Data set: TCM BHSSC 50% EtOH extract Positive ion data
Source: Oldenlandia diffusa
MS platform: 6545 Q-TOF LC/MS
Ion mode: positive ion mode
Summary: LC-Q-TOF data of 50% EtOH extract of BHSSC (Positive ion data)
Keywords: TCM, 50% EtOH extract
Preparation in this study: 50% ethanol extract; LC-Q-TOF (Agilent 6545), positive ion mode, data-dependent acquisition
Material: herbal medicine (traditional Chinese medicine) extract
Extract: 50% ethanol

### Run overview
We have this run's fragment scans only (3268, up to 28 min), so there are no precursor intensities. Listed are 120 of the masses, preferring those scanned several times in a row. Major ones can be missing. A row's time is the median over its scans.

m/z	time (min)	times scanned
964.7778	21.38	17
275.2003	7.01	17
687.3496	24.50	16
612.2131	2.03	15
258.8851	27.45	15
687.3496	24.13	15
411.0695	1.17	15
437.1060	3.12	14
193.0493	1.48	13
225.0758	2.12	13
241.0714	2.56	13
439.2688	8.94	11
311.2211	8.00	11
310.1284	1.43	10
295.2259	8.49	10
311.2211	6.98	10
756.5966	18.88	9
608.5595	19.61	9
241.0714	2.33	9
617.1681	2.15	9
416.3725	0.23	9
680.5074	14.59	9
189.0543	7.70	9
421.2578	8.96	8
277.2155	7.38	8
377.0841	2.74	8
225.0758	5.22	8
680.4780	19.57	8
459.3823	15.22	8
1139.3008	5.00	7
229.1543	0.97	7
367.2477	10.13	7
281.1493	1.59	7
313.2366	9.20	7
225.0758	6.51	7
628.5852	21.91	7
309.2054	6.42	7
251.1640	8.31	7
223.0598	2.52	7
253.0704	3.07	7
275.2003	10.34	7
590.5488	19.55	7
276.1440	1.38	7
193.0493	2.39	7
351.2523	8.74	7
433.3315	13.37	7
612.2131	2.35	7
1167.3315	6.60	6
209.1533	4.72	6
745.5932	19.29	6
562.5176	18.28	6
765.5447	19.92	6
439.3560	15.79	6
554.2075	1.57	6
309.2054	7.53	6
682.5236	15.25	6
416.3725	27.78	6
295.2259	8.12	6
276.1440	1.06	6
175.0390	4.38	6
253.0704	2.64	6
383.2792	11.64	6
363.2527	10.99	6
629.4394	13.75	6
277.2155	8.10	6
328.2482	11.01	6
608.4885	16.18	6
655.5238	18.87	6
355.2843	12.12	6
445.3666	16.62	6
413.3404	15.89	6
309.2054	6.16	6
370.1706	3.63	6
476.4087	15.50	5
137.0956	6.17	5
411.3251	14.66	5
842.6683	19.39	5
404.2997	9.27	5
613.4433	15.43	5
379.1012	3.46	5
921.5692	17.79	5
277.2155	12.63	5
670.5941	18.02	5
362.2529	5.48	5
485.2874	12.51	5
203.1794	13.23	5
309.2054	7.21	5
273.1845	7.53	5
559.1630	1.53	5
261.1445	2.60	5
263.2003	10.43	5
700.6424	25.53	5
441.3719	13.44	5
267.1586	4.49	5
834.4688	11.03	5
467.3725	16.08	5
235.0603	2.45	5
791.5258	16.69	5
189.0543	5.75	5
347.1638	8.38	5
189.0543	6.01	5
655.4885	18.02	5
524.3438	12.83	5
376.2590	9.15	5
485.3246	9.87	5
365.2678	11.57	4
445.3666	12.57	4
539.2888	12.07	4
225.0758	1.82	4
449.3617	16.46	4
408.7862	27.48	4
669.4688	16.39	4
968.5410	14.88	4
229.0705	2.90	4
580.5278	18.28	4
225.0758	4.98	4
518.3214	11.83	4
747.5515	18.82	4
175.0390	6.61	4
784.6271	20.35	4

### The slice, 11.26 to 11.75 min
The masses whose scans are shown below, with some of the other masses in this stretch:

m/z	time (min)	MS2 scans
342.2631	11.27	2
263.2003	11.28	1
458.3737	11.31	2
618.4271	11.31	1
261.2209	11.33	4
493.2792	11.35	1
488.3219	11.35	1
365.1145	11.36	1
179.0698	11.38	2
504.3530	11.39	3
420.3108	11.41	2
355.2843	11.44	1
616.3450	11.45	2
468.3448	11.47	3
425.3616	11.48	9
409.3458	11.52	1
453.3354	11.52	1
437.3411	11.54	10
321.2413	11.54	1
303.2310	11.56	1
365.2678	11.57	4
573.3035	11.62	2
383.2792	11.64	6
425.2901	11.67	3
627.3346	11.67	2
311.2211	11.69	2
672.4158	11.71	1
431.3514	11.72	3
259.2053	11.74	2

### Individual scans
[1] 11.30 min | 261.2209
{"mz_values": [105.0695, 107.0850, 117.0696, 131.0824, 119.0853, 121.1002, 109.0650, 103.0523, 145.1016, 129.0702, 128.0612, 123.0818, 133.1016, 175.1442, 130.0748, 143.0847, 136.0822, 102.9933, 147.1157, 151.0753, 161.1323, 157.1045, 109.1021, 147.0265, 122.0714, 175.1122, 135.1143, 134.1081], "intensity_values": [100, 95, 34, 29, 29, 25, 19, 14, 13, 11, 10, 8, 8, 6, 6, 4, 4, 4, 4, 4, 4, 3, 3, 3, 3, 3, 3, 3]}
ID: Ion formula C18H29O+; adduct and structure open. (p = 0.99).
Peak formulas, by exact mass: 105.0695 C8H9+ | 107.0850 C8H11+ | 109.0650 C7H9O+ | 117.0696 C9H9+ | 119.0853 C9H11+ | 129.0702 C10H9+ | 143.0847 C11H11+ | 147.1157 C11H15+

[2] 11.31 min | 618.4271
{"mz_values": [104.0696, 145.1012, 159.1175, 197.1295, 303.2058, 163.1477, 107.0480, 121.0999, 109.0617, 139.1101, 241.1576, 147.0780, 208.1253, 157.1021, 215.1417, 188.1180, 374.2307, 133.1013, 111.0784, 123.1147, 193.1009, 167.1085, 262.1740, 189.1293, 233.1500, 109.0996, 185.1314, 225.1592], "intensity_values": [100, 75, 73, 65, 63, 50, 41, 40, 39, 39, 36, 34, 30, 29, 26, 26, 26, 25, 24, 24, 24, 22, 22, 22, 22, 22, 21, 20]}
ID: Small ions: 163.1477 C12H19+, 104.0696 C4H10NO2+.

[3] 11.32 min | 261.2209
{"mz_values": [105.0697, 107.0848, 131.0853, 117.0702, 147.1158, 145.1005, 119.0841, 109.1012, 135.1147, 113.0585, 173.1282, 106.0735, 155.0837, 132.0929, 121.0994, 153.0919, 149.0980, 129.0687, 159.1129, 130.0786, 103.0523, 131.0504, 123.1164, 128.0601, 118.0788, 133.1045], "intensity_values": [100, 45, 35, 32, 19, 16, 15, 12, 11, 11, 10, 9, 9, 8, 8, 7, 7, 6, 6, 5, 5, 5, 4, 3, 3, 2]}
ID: Ion formula C18H29O+; adduct and structure open. (p = 0.99).
Peak formulas, by exact mass: 105.0697 C8H9+ | 107.0848 C8H11+ | 109.1012 C8H13+ | 117.0702 C9H9+ | 119.0841 C9H11+ | 129.0687 C10H9+ | 131.0853 C10H11+ | 145.1005 C11H13+ | 147.1158 C11H15+

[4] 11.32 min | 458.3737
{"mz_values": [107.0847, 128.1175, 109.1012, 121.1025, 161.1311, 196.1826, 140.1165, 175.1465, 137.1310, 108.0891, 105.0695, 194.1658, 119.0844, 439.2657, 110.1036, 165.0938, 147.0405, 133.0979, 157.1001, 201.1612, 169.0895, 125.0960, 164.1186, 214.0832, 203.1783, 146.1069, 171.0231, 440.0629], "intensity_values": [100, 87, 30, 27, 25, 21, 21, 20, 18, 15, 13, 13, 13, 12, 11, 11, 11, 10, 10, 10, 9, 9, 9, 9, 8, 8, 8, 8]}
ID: Small ions: 161.1311 C12H17+, 157.1001 C12H13+, 128.1175 C6H14N3+, 125.0960 C8H13O+, 119.0844 C9H11+, 109.1012 C8H13+, 107.0847 C8H11+, 105.0695 C8H9+. Ranked ion formulas (unconfirmed): C28H48N3O2+, score 0.08.

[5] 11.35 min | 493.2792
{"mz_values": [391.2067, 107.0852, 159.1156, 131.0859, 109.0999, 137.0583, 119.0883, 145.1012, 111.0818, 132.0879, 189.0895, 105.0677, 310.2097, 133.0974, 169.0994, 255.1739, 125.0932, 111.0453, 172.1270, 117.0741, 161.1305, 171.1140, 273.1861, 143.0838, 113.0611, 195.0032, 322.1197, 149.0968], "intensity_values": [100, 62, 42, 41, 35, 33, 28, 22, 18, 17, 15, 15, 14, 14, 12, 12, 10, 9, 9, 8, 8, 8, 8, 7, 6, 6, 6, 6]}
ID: Tentative composition C27H41O8+.

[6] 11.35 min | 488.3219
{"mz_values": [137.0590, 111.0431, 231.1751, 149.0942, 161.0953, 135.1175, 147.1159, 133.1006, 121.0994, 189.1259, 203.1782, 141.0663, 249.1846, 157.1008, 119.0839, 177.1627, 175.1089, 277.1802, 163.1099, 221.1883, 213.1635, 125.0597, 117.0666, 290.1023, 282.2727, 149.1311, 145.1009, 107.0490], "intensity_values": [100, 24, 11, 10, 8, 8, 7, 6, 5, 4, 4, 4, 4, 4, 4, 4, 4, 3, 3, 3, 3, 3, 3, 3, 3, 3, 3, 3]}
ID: Small ions: 147.1159 C11H15+, 111.0431 C6H7O2+.

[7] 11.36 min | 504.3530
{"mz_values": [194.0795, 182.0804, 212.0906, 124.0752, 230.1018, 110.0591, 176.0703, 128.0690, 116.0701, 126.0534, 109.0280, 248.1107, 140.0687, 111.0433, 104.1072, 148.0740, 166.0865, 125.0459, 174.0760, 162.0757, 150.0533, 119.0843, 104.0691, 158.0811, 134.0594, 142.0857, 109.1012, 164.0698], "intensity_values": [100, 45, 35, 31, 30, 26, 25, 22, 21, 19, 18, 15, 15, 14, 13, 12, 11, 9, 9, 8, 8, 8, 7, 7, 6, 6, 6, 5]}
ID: Small ions: 142.0857 C7H12NO2+, 124.0752 C7H10NO+, 116.0701 C5H10NO2+, 111.0433 C6H7O2+, 110.0591 C6H8NO+, 109.1012 C8H13+, 109.0280 C6H5O2+.

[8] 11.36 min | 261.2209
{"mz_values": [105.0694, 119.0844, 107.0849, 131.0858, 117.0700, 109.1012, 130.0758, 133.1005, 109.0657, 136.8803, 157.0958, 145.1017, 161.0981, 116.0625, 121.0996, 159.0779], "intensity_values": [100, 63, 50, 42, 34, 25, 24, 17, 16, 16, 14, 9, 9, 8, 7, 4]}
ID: Ion formula C18H29O+; adduct and structure open. (p = 0.99).
Peak formulas, by exact mass: 105.0694 C8H9+ | 107.0849 C8H11+ | 109.1012 C8H13+ | 117.0700 C9H9+ | 119.0844 C9H11+ | 131.0858 C10H11+

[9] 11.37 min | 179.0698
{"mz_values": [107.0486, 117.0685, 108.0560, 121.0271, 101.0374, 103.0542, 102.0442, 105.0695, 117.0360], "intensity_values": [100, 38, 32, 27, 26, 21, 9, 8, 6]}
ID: Ion C10H11O3+, likely [M+H]+ of C10H10O3; structure open. (p = 0.99).
Peak formulas, by exact mass: 101.0374 C8H5+ loss of C2H6O3 | 103.0542 C8H7+ loss of C2H4O3 | 105.0695 C8H9+ loss of C2H2O3 | 107.0486 C7H7O+ loss of C3H4O2 | 108.0560 C7H8O+• | 117.0685 C9H9+ loss of CH2O3 | 121.0271 C7H5O2+ loss of C3H6O

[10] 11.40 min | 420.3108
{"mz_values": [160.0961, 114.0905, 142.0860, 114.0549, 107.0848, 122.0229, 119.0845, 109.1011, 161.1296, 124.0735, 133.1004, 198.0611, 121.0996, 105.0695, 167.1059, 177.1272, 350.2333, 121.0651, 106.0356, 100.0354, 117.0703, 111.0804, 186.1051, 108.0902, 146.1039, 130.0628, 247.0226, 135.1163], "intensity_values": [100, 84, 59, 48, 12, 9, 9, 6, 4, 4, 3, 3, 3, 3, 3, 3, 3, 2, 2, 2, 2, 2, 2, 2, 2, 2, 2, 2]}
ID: Ion C25H42NO4+, likely [M+H]+ of C25H41NO4; structure open. (p = 0.90). Class: Carboxylic acids and derivatives.
Peak formulas, by exact mass: 107.0848 C8H11+ | 109.1011 C8H13+ | 114.0549 C5H8NO2+ | 114.0905 C6H12NO+ | 119.0845 C9H11+ | 122.0229 C6H4NO2+ | 142.0860 C7H12NO2+ | 160.0961 C7H14NO3+

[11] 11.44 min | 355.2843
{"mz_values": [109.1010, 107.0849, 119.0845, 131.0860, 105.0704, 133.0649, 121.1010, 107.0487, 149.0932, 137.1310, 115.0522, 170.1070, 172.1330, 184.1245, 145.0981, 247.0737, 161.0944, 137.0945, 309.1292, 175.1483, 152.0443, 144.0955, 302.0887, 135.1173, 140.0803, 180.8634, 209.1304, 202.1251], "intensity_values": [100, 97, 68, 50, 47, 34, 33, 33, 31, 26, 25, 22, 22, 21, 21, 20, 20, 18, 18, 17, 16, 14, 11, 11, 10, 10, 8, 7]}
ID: Small ions: 152.0443 C6H6N3O2+, 119.0845 C9H11+, 109.1010 C8H13+, 107.0849 C8H11+, 107.0487 C7H7O+.

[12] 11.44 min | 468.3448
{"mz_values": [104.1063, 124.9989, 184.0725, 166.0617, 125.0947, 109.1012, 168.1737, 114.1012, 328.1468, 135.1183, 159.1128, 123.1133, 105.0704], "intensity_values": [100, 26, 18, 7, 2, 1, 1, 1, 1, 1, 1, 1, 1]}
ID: Likely the lipid LPC O-15:0 (C23H50NO6P, [M+H]+). (p = 0.79).
Peak formulas, by exact mass: 104.1063 C5H14NO+ | 124.9989 C2H6O4P+ | 166.0617 C5H13NO3P+ | 184.0725 C5H15NO4P+

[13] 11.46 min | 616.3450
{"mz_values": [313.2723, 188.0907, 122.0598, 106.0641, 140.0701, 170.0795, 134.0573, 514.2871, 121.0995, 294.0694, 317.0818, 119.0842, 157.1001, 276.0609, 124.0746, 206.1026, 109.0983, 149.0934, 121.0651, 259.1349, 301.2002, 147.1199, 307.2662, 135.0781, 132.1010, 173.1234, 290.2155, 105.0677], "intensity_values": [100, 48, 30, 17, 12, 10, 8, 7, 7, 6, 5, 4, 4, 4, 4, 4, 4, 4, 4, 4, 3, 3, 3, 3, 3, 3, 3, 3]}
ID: Ion C27H55NO12P+, likely [M+H]+ of C27H54NO12P; structure open. (p = 0.88). Class: Glycerophospholipids. A better scan would help confirm this.
Structure candidates for C27H54NO12P [M+H]+, most likely first: 0.21 CCCCCCCCCCCCCCCC(=O)OCC(O)COP(=O)(O)OCCNCC1(O)OCC(O)C(O)C1O | 0.08 CCCCCCCCCCCCCCCC(=O)OC(CO)COP(=O)(O)OCCNCC1(O)OCC(O)C(O)C1O | 0.71 not listed
Peak formulas, by exact mass: 106.0641 C7H8N+ | 122.0598 C7H8NO+ | 140.0701 C7H10NO2+ | 170.0795 C8H12NO3+ | 188.0907 C8H14NO4+ | 313.2723 C19H37O3+

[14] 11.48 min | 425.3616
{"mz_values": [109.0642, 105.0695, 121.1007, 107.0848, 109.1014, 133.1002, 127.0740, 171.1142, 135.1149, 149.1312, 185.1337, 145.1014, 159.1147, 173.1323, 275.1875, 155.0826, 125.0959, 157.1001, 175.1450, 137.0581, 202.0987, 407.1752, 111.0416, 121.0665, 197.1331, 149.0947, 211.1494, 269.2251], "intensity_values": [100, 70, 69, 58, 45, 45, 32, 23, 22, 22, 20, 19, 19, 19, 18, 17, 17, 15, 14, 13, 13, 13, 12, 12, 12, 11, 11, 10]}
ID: Tentative composition C26H49O4+. (p = 0.81).
Peak formulas, by exact mass: 105.0695 C8H9+ | 107.0848 C8H11+ | 109.0642 C7H9O+ | 109.1014 C8H13+ | 125.0959 C8H13O+ | 127.0740 C7H11O2+ | 137.0581 C8H9O2+ | 145.1014 C11H13+ | 149.0947 C10H13O+ | 149.1312 C11H17+ | 157.1001 C12H13+ | 173.1323 C13H17+

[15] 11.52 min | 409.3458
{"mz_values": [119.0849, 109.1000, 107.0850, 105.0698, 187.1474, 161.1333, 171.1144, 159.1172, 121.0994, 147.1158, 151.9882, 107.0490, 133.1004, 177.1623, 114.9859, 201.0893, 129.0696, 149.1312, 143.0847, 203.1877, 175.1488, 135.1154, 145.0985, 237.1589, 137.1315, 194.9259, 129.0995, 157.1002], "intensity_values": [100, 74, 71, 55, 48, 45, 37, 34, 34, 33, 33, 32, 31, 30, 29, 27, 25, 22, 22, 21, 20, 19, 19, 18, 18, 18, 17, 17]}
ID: Tentative composition C29H45O+. (p = 0.54).
Peak formulas, by exact mass: 105.0698 C8H9+ | 107.0490 C7H7O+ | 107.0850 C8H11+ | 109.1000 C8H13+ | 119.0849 C9H11+ | 129.0696 C10H9+ | 135.1154 C10H15+ | 137.1315 C10H17+ | 143.0847 C11H11+ | 147.1158 C11H15+ | 149.1312 C11H17+ | 157.1002 C12H13+ | 177.1623 C13H21+ | 187.1474 C14H19+

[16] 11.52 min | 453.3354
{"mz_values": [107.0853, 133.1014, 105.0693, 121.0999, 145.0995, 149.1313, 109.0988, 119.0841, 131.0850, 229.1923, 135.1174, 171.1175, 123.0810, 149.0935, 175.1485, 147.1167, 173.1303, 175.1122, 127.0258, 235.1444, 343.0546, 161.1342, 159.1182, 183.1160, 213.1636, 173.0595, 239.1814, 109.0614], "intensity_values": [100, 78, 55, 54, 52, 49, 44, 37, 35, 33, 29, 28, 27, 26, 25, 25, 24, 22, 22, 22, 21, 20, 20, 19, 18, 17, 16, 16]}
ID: Ion formula C30H45O3+; adduct and structure open. This ion alone may not settle the call. (p = 0.94).
Peak formulas, by exact mass: 105.0693 C8H9+ | 107.0853 C8H11+ | 119.0841 C9H11+ | 131.0850 C10H11+ | 145.0995 C11H13+ | 147.1167 C11H15+ | 149.1313 C11H17+ | 173.0595 C11H9O2+ | 183.1160 C14H15+ | 213.1636 C16H21+

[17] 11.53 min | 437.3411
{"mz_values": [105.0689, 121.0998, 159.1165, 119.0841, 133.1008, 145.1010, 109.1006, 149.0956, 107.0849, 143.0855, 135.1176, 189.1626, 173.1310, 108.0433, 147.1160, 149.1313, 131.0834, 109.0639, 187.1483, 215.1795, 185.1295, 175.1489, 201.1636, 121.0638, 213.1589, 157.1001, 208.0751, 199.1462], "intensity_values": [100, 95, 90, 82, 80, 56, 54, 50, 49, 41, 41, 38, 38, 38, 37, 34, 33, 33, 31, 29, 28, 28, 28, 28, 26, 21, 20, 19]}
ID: Ion formula C30H45O2+; adduct and structure open. (p = 0.97).
Peak formulas, by exact mass: 105.0689 C8H9+ | 107.0849 C8H11+ | 109.0639 C7H9O+ | 109.1006 C8H13+ | 119.0841 C9H11+ | 121.0638 C8H9O+ | 143.0855 C11H11+ | 145.1010 C11H13+ | 147.1160 C11H15+ | 149.0956 C10H13O+ | 149.1313 C11H17+ | 157.1001 C12H13+ | 159.1165 C12H15+ | 173.1310 C13H17+ | 189.1626 C14H21+ | 199.1462 C15H19+ | 201.1636 C15H21+

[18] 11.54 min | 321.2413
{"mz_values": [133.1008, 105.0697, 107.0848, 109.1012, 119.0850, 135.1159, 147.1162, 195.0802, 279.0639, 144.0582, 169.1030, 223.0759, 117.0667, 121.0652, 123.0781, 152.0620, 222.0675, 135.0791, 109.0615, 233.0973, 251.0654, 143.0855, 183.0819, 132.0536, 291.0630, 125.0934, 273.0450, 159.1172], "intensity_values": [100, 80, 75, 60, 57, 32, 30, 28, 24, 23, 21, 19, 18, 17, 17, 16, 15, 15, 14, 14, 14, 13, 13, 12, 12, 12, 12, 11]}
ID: Ion formula C20H33O3+; adduct and structure open. (p = 0.99).
Peak formulas, by exact mass: 105.0697 C8H9+ | 107.0848 C8H11+ | 109.1012 C8H13+ | 119.0850 C9H11+ | 121.0652 C8H9O+ | 135.0791 C9H11O+ | 135.1159 C10H15+ | 143.0855 C11H11+ | 147.1162 C11H15+

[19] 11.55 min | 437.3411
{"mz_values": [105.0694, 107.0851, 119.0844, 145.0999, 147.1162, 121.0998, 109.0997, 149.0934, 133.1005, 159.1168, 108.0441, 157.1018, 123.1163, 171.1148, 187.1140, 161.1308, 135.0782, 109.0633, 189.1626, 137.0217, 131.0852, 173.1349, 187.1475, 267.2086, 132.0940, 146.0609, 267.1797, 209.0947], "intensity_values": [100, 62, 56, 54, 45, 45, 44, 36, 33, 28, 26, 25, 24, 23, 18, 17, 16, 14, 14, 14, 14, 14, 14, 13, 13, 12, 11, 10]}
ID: Ion formula C30H45O2+; adduct and structure open. (p = 0.99).
Peak formulas, by exact mass: 105.0694 C8H9+ | 107.0851 C8H11+ | 109.0633 C7H9O+ | 109.0997 C8H13+ | 119.0844 C9H11+ | 123.1163 C9H15+ | 131.0852 C10H11+ | 145.0999 C11H13+ | 147.1162 C11H15+ | 159.1168 C12H15+ | 161.1308 C12H17+ | 187.1475 C14H19+ | 189.1626 C14H21+ | 209.0947 C15H13O+ | 267.2086 C20H27+

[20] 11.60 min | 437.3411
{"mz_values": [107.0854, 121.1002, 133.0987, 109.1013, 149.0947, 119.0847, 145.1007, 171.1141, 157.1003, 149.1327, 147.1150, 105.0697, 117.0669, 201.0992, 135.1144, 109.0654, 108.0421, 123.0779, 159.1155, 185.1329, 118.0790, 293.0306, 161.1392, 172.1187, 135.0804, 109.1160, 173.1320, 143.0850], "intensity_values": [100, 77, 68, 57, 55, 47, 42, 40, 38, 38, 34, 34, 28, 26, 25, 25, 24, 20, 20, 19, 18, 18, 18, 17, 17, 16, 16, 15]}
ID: Ion formula C30H45O2+; adduct and structure open. (p = 0.96).
Peak formulas, by exact mass: 105.0697 C8H9+ | 107.0854 C8H11+ | 109.1013 C8H13+ | 119.0847 C9H11+ | 135.0804 C9H11O+ | 143.0850 C11H11+ | 145.1007 C11H13+ | 149.0947 C10H13O+ | 149.1327 C11H17+ | 157.1003 C12H13+ | 159.1155 C12H15+ | 173.1320 C13H17+

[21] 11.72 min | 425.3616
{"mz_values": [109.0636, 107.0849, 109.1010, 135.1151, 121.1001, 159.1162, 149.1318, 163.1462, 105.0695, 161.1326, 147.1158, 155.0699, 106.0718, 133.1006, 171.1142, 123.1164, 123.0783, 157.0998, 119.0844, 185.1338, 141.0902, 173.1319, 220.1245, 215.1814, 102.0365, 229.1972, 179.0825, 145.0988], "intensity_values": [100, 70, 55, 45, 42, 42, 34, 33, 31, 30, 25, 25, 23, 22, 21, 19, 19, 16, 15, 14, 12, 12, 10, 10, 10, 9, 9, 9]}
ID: Ion C26H49O4+, likely [M+H]+ of C26H48O4; structure open. (p = 0.91).
Peak formulas, by exact mass: 105.0695 C8H9+ | 107.0849 C8H11+ | 109.0636 C7H9O+ | 109.1010 C8H13+ | 119.0844 C9H11+ | 123.1164 C9H15+ | 141.0902 C8H13O2+ | 147.1158 C11H15+ | 149.1318 C11H17+ | 155.0699 C8H11O3+ | 157.0998 C12H13+ | 159.1162 C12H15+ | 161.1326 C12H17+ | 173.1319 C13H17+

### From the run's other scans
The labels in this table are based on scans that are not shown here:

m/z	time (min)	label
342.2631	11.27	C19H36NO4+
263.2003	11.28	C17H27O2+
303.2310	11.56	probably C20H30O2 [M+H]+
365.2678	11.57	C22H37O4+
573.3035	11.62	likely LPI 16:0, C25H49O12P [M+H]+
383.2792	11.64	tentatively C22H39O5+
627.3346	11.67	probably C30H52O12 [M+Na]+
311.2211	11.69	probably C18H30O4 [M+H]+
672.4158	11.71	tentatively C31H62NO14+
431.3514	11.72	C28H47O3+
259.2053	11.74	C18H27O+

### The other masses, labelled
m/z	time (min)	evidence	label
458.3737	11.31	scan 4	no label
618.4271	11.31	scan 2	no label
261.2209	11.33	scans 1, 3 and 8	C18H29O+
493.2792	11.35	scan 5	tentatively C27H41O8+
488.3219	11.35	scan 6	no label
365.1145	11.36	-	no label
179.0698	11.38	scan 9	probably C10H10O3 [M+H]+
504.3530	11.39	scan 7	no label
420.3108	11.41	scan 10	probably C25H41NO4 [M+H]+
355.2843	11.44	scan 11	no label
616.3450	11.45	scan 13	probably C27H54NO12P [M+H]+
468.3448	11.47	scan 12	likely LPC O-15:0, C23H50NO6P [M+H]+
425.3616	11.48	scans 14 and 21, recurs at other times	probably C26H48O4 [M+H]+ (perhaps background, or a peak's tail)
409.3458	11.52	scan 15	tentatively C29H45O+
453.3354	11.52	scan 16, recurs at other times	probably C30H45O3+ (perhaps background, or a peak's tail)
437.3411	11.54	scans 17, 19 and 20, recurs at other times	C30H45O2+ (perhaps background, or a peak's tail)
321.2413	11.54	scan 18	C20H33O3+
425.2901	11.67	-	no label